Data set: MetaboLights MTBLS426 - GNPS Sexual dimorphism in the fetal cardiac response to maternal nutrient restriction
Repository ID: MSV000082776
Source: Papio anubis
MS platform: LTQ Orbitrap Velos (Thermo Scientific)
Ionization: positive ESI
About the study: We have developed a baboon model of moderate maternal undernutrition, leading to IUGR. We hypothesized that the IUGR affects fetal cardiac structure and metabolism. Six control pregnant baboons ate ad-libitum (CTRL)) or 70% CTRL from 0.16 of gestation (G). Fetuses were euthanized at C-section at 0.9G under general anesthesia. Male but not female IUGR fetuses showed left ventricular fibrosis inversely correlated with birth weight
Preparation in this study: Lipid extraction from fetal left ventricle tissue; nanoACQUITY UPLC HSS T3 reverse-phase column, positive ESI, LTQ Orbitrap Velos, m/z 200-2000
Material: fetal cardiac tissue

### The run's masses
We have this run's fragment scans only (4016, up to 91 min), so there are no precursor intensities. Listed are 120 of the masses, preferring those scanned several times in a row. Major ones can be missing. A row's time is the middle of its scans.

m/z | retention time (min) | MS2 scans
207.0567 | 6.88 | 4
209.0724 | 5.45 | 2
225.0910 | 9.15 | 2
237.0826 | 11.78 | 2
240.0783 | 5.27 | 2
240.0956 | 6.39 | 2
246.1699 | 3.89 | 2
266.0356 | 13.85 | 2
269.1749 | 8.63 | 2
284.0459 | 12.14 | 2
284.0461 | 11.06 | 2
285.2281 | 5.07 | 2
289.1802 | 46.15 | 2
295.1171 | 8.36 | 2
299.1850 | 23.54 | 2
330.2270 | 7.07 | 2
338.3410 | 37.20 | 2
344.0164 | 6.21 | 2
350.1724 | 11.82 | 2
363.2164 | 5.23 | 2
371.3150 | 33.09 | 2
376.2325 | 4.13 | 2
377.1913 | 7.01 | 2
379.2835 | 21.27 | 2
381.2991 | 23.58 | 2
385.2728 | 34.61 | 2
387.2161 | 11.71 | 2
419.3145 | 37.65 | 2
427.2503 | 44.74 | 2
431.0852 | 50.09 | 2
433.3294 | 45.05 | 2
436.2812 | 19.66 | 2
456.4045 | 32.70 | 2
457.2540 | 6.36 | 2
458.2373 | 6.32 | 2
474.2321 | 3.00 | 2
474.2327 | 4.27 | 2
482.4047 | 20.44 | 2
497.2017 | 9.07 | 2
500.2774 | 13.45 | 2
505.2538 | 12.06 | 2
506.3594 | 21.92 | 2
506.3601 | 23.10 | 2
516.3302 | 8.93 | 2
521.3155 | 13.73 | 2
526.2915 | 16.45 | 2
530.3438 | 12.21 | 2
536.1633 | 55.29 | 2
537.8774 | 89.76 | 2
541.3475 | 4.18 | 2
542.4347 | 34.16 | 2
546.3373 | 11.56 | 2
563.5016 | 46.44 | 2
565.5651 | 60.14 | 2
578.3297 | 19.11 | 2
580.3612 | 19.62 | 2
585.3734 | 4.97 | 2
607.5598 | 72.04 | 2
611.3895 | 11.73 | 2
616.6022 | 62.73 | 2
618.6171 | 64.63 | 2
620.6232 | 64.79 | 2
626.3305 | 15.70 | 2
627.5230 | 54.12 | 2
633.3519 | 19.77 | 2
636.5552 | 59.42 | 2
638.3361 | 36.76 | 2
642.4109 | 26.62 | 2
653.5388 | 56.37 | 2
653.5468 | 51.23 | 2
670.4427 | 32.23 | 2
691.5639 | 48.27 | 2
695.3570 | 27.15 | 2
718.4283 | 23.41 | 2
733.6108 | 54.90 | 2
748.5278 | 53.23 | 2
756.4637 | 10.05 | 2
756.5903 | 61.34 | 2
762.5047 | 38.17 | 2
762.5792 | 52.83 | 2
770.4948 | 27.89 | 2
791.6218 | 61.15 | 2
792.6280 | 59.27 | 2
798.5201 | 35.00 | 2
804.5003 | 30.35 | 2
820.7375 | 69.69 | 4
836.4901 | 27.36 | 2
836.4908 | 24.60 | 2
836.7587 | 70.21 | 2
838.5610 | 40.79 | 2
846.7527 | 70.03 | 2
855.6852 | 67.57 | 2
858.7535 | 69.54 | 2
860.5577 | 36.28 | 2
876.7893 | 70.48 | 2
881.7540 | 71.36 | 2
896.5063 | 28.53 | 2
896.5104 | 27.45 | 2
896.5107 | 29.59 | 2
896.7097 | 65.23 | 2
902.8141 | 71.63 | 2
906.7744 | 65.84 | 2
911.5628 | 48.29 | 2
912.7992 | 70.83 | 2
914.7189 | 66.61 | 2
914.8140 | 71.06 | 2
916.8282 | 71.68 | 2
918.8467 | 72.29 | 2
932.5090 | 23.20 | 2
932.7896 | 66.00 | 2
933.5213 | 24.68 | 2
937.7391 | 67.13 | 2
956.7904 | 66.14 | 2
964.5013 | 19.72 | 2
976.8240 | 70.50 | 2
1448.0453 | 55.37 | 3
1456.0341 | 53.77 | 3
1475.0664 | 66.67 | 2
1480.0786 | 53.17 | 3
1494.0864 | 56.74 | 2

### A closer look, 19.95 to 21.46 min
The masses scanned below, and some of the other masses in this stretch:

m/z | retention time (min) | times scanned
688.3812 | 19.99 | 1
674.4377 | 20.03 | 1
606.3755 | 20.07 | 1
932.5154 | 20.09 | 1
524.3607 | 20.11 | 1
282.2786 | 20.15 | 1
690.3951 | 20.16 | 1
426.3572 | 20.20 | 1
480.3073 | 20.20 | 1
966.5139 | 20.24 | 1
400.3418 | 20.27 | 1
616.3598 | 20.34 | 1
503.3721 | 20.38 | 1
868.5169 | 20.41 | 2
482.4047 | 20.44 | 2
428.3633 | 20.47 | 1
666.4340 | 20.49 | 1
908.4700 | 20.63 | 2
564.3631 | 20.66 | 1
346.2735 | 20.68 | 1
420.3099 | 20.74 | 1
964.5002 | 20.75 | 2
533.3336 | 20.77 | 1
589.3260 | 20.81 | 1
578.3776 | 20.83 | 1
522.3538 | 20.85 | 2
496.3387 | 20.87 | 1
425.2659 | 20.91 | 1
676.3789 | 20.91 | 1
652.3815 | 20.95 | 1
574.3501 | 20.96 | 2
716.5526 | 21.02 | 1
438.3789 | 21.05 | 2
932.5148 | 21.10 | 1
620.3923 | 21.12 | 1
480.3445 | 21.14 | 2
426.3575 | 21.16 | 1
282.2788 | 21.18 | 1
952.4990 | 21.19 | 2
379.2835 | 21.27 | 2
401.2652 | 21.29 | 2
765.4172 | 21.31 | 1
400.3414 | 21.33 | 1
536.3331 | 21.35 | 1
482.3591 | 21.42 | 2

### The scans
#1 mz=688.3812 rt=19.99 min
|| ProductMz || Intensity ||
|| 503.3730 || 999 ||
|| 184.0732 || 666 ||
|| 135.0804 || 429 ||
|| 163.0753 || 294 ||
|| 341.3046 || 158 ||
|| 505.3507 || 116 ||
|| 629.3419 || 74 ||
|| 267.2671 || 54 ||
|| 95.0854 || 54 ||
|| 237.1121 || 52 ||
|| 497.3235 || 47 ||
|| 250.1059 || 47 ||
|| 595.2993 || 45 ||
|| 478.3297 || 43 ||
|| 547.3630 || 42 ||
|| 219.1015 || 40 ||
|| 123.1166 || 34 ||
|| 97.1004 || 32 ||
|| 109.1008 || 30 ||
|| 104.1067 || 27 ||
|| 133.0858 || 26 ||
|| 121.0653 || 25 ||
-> Ion C34H59NO11P+, likely [M+H]+ of C34H58NO11P; structure open. (p = 0.94). Likely class: Glycerophospholipids.
Assigned peaks: 95.0854 C7H11+; 135.0804 C9H11O+; 163.0753 C10H11O2+; 184.0732 C5H15NO4P+; 237.1121 C13H17O4+; 250.1059 C13H16NO4+; 267.2671 C18H35O+; 341.3046 C21H41O3+; 503.3730 C31H51O5+; 505.3507 C30H49O6+; 547.3630 C32H51O7+; 629.3419 C32H54O10P+ (C2H5NO lost)

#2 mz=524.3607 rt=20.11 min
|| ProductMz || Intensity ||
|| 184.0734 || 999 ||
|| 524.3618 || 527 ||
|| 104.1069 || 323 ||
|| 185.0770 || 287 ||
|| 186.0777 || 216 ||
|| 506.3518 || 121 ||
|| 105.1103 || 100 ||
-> The ion is C26H53NO7P+. (p = 0.92) Likely class: Glycerophospholipids. What was isolated is the M+2 isotope of that ion.

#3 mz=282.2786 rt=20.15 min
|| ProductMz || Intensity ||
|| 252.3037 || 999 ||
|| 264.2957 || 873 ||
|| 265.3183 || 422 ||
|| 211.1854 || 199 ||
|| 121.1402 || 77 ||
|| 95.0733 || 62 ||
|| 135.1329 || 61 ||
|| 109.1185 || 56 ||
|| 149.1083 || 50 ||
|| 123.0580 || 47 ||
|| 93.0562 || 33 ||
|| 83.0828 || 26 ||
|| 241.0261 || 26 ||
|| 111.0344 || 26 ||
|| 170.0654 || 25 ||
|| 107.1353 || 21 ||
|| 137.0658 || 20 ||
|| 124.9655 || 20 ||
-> Tentative composition C18H36NO+. Much of the strong signal is not assigned to this ion.

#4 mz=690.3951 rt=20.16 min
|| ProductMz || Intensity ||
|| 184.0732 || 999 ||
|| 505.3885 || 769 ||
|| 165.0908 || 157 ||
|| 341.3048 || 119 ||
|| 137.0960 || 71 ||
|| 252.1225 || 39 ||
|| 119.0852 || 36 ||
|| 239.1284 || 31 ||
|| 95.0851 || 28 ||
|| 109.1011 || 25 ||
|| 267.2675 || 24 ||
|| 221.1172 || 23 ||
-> Candidate ion formulas, none certain: C34H61NO11P+ 0.11. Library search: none.

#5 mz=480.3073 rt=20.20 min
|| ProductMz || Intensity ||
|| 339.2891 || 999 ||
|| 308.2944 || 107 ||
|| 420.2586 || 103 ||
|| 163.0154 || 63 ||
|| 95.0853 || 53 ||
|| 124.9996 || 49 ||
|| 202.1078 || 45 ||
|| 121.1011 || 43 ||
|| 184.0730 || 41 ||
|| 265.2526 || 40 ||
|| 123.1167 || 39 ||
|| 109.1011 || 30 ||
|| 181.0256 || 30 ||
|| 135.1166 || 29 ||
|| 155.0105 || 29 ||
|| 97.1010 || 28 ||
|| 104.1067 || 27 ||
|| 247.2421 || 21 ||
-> [M+H]+ of LPE 18:1, C23H46NO7P (rule-based lipid annotation).
Assigned peaks: 95.0853 C7H11+; 121.1011 C9H13+; 163.0154 C5H8O4P+; 202.1078 C9H16NO4+; 265.2526 C18H33O+; 308.2944 C20H38NO+; 339.2891 C21H39O3+

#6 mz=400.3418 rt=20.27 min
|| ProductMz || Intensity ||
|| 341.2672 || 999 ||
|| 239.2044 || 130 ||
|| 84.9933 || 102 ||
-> The ion is C23H46NO4+. (p = 1.00).
Assigned peaks: 341.2672 C20H37O4+ (C3H9N lost)

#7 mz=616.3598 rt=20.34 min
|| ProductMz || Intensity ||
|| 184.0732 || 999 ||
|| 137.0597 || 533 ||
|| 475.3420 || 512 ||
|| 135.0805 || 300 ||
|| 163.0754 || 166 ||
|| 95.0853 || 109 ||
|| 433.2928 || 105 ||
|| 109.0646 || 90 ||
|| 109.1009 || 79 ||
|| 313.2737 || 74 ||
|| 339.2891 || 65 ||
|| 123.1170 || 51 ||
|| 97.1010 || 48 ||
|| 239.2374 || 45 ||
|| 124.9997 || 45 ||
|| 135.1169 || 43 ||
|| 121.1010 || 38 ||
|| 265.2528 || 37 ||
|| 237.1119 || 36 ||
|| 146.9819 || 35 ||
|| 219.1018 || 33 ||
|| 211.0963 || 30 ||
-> Tentative composition C31H55NO9P+. (p = 0.64).
Assigned peaks: 95.0853 C7H11+; 97.1010 C7H13+; 109.0646 C7H9O+; 109.1009 C8H13+; 123.1170 C9H15+; 124.9997 C2H6O4P+; 135.0805 C9H11O+; 135.1169 C10H15+; 137.0597 C8H9O2+; 163.0754 C10H11O2+; 184.0732 C5H15NO4P+; 239.2374 C16H31O+; 313.2737 C19H37O3+; 339.2891 C21H39O3+; 433.2928 C26H41O5+; 475.3420 C29H47O5+

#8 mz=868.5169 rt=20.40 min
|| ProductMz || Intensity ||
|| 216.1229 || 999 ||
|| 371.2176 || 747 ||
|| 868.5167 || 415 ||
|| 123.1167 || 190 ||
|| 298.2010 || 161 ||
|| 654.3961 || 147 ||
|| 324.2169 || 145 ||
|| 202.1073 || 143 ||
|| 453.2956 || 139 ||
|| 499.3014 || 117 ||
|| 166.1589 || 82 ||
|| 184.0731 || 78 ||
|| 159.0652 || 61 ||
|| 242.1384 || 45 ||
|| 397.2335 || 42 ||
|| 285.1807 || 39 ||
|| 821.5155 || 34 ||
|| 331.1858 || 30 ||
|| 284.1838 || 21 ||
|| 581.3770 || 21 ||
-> By mass alone: 166.1589 C11H20N+, 123.1167 C9H15+. Formula: undetermined. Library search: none.

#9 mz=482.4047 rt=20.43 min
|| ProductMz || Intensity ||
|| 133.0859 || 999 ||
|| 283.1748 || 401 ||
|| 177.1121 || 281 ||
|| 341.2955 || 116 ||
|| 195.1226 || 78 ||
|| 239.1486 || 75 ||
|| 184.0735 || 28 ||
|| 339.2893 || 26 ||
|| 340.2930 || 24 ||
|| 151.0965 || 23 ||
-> Ion C25H56NO7+, likely [M+NH4]+ of C25H52O7; structure open. (p = 0.89). Likely class: Organooxygen compounds.
Assigned peaks: 195.1226 C8H19O5+; 239.1486 C10H23O6+; 283.1748 C12H27O7+
Ranked candidates for C25H52O7 [M+NH4]+: 24% CCCCCCCCCCCCCOCCOCCOCCOCCOCCOCCO; 8% CCCCCCCCCCCC(C)OCCOCCOCCOCCOCCOCCO (in silico); 68% none of these

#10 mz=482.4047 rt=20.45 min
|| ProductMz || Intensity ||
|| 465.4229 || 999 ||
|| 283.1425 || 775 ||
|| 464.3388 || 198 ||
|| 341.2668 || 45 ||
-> The ion is C25H56NO7+. This scan alone may not settle the call. Much of the strong signal is not assigned to this ion.

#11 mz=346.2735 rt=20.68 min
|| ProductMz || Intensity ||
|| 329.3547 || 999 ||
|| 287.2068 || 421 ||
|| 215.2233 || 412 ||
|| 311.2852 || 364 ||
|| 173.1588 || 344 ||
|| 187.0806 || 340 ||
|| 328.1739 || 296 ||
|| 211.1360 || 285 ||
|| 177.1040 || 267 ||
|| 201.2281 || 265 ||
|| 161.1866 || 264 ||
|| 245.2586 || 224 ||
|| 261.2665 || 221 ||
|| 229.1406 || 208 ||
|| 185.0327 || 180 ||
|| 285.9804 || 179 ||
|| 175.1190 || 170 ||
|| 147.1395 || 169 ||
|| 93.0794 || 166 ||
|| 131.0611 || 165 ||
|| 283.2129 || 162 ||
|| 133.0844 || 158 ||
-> Tentative composition C22H36NO2+. Much of the strong signal is not assigned to this ion.

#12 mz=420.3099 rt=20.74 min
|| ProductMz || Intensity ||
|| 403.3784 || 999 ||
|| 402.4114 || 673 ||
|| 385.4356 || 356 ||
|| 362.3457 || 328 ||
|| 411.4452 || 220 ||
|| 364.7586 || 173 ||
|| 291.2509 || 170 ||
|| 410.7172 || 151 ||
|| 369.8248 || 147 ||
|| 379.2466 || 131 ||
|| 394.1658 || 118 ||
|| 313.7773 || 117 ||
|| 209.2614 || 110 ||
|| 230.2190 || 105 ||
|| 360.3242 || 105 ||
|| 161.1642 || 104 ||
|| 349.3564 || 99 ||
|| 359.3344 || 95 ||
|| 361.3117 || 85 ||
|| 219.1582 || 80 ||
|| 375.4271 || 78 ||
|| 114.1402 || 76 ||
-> Tentative composition C25H42NO4+. Much of the strong signal is not assigned to this ion.

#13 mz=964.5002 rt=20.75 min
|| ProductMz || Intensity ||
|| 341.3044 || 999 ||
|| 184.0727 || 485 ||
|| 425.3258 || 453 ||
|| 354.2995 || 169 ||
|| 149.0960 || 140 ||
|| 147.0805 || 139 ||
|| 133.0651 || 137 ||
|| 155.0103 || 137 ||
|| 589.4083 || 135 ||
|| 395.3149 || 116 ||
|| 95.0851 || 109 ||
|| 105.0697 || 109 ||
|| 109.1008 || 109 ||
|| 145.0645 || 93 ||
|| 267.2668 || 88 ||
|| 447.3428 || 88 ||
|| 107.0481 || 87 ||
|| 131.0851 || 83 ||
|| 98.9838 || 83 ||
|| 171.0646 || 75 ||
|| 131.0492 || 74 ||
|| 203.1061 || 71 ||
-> By mass alone: 131.0851 C10H11+, 109.1008 C8H13+, 105.0697 C8H9+, 95.0851 C7H11+. Formula: undetermined. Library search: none.

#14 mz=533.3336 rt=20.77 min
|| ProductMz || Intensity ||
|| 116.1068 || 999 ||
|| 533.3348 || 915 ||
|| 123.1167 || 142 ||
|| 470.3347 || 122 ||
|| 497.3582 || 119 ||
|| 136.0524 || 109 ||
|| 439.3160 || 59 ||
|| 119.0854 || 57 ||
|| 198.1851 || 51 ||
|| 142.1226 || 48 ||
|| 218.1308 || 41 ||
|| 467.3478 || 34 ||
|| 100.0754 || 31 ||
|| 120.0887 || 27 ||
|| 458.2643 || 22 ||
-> Losses from the precursor: HCl to 497.3582. By mass alone: 123.1167 C9H15+, 119.0854 C9H11+. Candidate ion formulas, none certain: C26H50N2O7P+ 0.36. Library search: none.

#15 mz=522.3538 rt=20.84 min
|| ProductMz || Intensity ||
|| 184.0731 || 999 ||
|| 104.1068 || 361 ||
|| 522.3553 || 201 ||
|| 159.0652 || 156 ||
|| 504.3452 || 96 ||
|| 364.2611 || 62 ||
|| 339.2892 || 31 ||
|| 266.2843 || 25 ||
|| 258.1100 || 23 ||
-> Lipid: LPC 18:1 (C26H52NO7P, [M+H]+).
Assigned peaks: 104.1068 C5H14NO+; 159.0652 C7H11O4+; 184.0731 C5H15NO4P+; 364.2611 C18H39NO4P+; 504.3452 C26H51NO6P+ (H2O lost); 522.3553 C26H53NO7P+ (precursor)

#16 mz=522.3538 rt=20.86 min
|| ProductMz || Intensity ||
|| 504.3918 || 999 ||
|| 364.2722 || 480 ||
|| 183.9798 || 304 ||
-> Tentative composition C26H53NO7P+. Much of the strong signal is not assigned to this ion.

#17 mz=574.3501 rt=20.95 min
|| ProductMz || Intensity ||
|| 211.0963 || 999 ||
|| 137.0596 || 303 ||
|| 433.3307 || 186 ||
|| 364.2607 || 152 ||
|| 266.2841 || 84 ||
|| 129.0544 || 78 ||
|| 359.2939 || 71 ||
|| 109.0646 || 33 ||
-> Tentatively the lipid PE 24:3 (C29H52NO8P, [M+H]+). This scan alone may not settle the call. (p = 0.50).
Assigned peaks: 129.0544 C6H9O3+; 137.0596 C8H9O2+; 211.0963 C11H15O4+; 266.2841 C18H36N+; 359.2939 C24H39O2+; 364.2607 C18H39NO4P+; 433.3307 C27H45O4+

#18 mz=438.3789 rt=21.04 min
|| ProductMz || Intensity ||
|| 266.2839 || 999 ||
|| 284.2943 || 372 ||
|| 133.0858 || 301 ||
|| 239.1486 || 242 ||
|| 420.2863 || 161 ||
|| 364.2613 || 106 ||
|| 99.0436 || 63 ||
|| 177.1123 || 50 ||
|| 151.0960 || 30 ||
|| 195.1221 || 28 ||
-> Tentative composition C23H52NO6+. The call may need more than this one scan.

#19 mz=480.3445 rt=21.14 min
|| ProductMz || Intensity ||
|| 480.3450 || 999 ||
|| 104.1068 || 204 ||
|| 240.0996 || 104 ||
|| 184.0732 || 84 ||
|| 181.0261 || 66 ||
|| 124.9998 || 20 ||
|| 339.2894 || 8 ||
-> Ion C24H51NO6P+, likely [M+H]+ of C24H50NO6P; structure open. (p = 0.96). Likely class: Glycerophospholipids.
Assigned peaks: 104.1068 C5H14NO+; 124.9998 C2H6O4P+; 181.0261 C5H10O5P+; 184.0732 C5H15NO4P+; 240.0996 C8H19NO5P+; 480.3450 C24H51NO6P+ (precursor)

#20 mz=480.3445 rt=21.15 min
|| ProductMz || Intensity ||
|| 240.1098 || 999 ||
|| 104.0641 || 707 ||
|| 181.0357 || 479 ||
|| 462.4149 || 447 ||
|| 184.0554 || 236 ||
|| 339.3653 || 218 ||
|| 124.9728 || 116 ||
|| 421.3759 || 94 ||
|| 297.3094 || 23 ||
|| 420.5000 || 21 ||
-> The ion is C24H51NO6P+. This scan alone may not settle the call.

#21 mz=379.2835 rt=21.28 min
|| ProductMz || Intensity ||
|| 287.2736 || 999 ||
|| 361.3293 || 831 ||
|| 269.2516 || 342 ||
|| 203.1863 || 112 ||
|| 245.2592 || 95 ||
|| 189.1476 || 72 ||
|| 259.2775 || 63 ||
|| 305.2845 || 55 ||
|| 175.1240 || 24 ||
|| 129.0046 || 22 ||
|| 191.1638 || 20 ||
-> The ion is C23H39O4+. This scan alone may not settle the call. Much of the strong signal is not assigned to this ion.

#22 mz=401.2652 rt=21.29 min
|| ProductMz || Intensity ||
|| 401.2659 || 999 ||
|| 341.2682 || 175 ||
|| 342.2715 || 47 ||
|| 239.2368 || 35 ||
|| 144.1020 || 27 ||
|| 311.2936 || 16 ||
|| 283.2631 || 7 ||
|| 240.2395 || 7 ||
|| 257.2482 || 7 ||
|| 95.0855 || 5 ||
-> Tentatively the lipid MG 20:4 (C23H38O4, [M+Na]+). Another ion of the same compound would help confirm this. (p = 0.81).
Assigned peaks: 239.2368 C16H31O+; 283.2631 C18H35O2+; 401.2659 C23H38NaO4+ (precursor)

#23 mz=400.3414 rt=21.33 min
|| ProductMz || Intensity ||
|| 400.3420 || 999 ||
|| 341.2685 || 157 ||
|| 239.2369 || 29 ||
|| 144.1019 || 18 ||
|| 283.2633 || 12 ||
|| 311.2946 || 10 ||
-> The ion is C23H46NO4+. (p = 1.00).
Assigned peaks: 144.1019 C7H14NO2+; 239.2369 C16H31O+; 283.2633 C18H35O2+; 311.2946 C20H39O2+ (C3H7NO2 lost); 341.2685 C20H37O4+ (C3H9N lost); 400.3420 C23H46NO4+ (precursor)

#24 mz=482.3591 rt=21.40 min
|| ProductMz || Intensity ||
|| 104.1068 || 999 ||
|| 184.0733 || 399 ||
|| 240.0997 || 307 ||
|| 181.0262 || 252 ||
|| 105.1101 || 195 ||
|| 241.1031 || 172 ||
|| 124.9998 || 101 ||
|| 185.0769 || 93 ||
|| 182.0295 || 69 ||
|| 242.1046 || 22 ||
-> Lipid LPC O-16:0 (C24H52NO6P, [M+H]+), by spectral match. Belongs to ether lysophosphatidylcholine.
Assigned peaks: 104.1068 C5H14NO+; 124.9998 C2H6O4P+; 181.0262 C5H10O5P+; 184.0733 C5H15NO4P+; 240.0997 C8H19NO5P+

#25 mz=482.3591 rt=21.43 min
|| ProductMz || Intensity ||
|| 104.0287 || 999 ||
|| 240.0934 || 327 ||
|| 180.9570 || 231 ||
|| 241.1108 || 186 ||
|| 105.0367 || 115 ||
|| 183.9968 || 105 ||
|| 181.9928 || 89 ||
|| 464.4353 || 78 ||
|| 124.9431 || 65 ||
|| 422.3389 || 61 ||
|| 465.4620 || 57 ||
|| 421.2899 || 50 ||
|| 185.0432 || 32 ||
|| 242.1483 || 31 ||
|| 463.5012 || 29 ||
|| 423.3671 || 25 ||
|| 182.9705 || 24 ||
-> The ion is C24H53NO6P+. This scan alone may not settle the call.

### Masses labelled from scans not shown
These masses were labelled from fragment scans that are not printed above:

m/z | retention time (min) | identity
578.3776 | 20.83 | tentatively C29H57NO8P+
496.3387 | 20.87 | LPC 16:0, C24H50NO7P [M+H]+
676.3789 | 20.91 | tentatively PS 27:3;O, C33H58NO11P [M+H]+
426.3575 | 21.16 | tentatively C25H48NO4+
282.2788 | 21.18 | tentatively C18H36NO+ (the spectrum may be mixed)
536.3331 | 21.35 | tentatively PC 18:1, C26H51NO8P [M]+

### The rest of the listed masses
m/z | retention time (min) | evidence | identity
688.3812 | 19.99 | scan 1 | probably C34H58NO11P [M+H]+
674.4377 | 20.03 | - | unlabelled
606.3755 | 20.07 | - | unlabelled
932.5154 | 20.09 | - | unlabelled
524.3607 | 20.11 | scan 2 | perhaps an isotope peak of C26H53NO7P+
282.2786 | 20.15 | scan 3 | tentatively C18H36NO+ (the spectrum may be mixed)
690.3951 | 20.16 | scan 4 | unlabelled
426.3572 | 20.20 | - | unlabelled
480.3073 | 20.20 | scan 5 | LPE 18:1, C23H46NO7P [M+H]+
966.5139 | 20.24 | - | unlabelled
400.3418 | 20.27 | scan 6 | C23H46NO4+
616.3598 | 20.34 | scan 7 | tentatively C31H55NO9P+
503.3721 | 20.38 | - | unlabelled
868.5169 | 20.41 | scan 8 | unlabelled
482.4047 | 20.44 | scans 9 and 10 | probably C25H52O7 [M+NH4]+
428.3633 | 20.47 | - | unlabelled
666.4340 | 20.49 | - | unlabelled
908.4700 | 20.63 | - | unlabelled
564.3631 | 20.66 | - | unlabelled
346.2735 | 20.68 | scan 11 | tentatively C22H36NO2+ (the spectrum may be mixed)
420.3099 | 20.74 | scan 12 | tentatively C25H42NO4+ (the spectrum may be mixed)
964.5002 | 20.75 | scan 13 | unlabelled
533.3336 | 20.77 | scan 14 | unlabelled
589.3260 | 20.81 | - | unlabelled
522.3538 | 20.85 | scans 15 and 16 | LPC 18:1, C26H52NO7P [M+H]+
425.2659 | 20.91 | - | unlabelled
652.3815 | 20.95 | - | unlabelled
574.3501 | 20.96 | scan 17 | tentatively PE 24:3, C29H52NO8P [M+H]+
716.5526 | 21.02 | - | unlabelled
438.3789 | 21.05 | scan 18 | tentatively C23H52NO6+
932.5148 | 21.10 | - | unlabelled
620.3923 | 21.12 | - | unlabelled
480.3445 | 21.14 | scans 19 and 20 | probably C24H50NO6P [M+H]+
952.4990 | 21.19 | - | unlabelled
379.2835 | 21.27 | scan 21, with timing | probably [M+H]+ of the molecule that gives 401.2652 (tentatively MG 20:4)
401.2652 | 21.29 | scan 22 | tentatively MG 20:4, C23H38O4 [M+Na]+
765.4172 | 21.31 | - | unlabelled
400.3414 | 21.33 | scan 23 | C23H46NO4+
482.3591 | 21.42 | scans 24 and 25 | putatively LPC O-16:0, C24H52NO6P [M+H]+

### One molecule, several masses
- At 21.29 min, 2 masses probably come from one molecule, tentatively MG 20:4 (C23H38O4): 401.2652 [M+Na]+ and 379.2835 [M+H]+.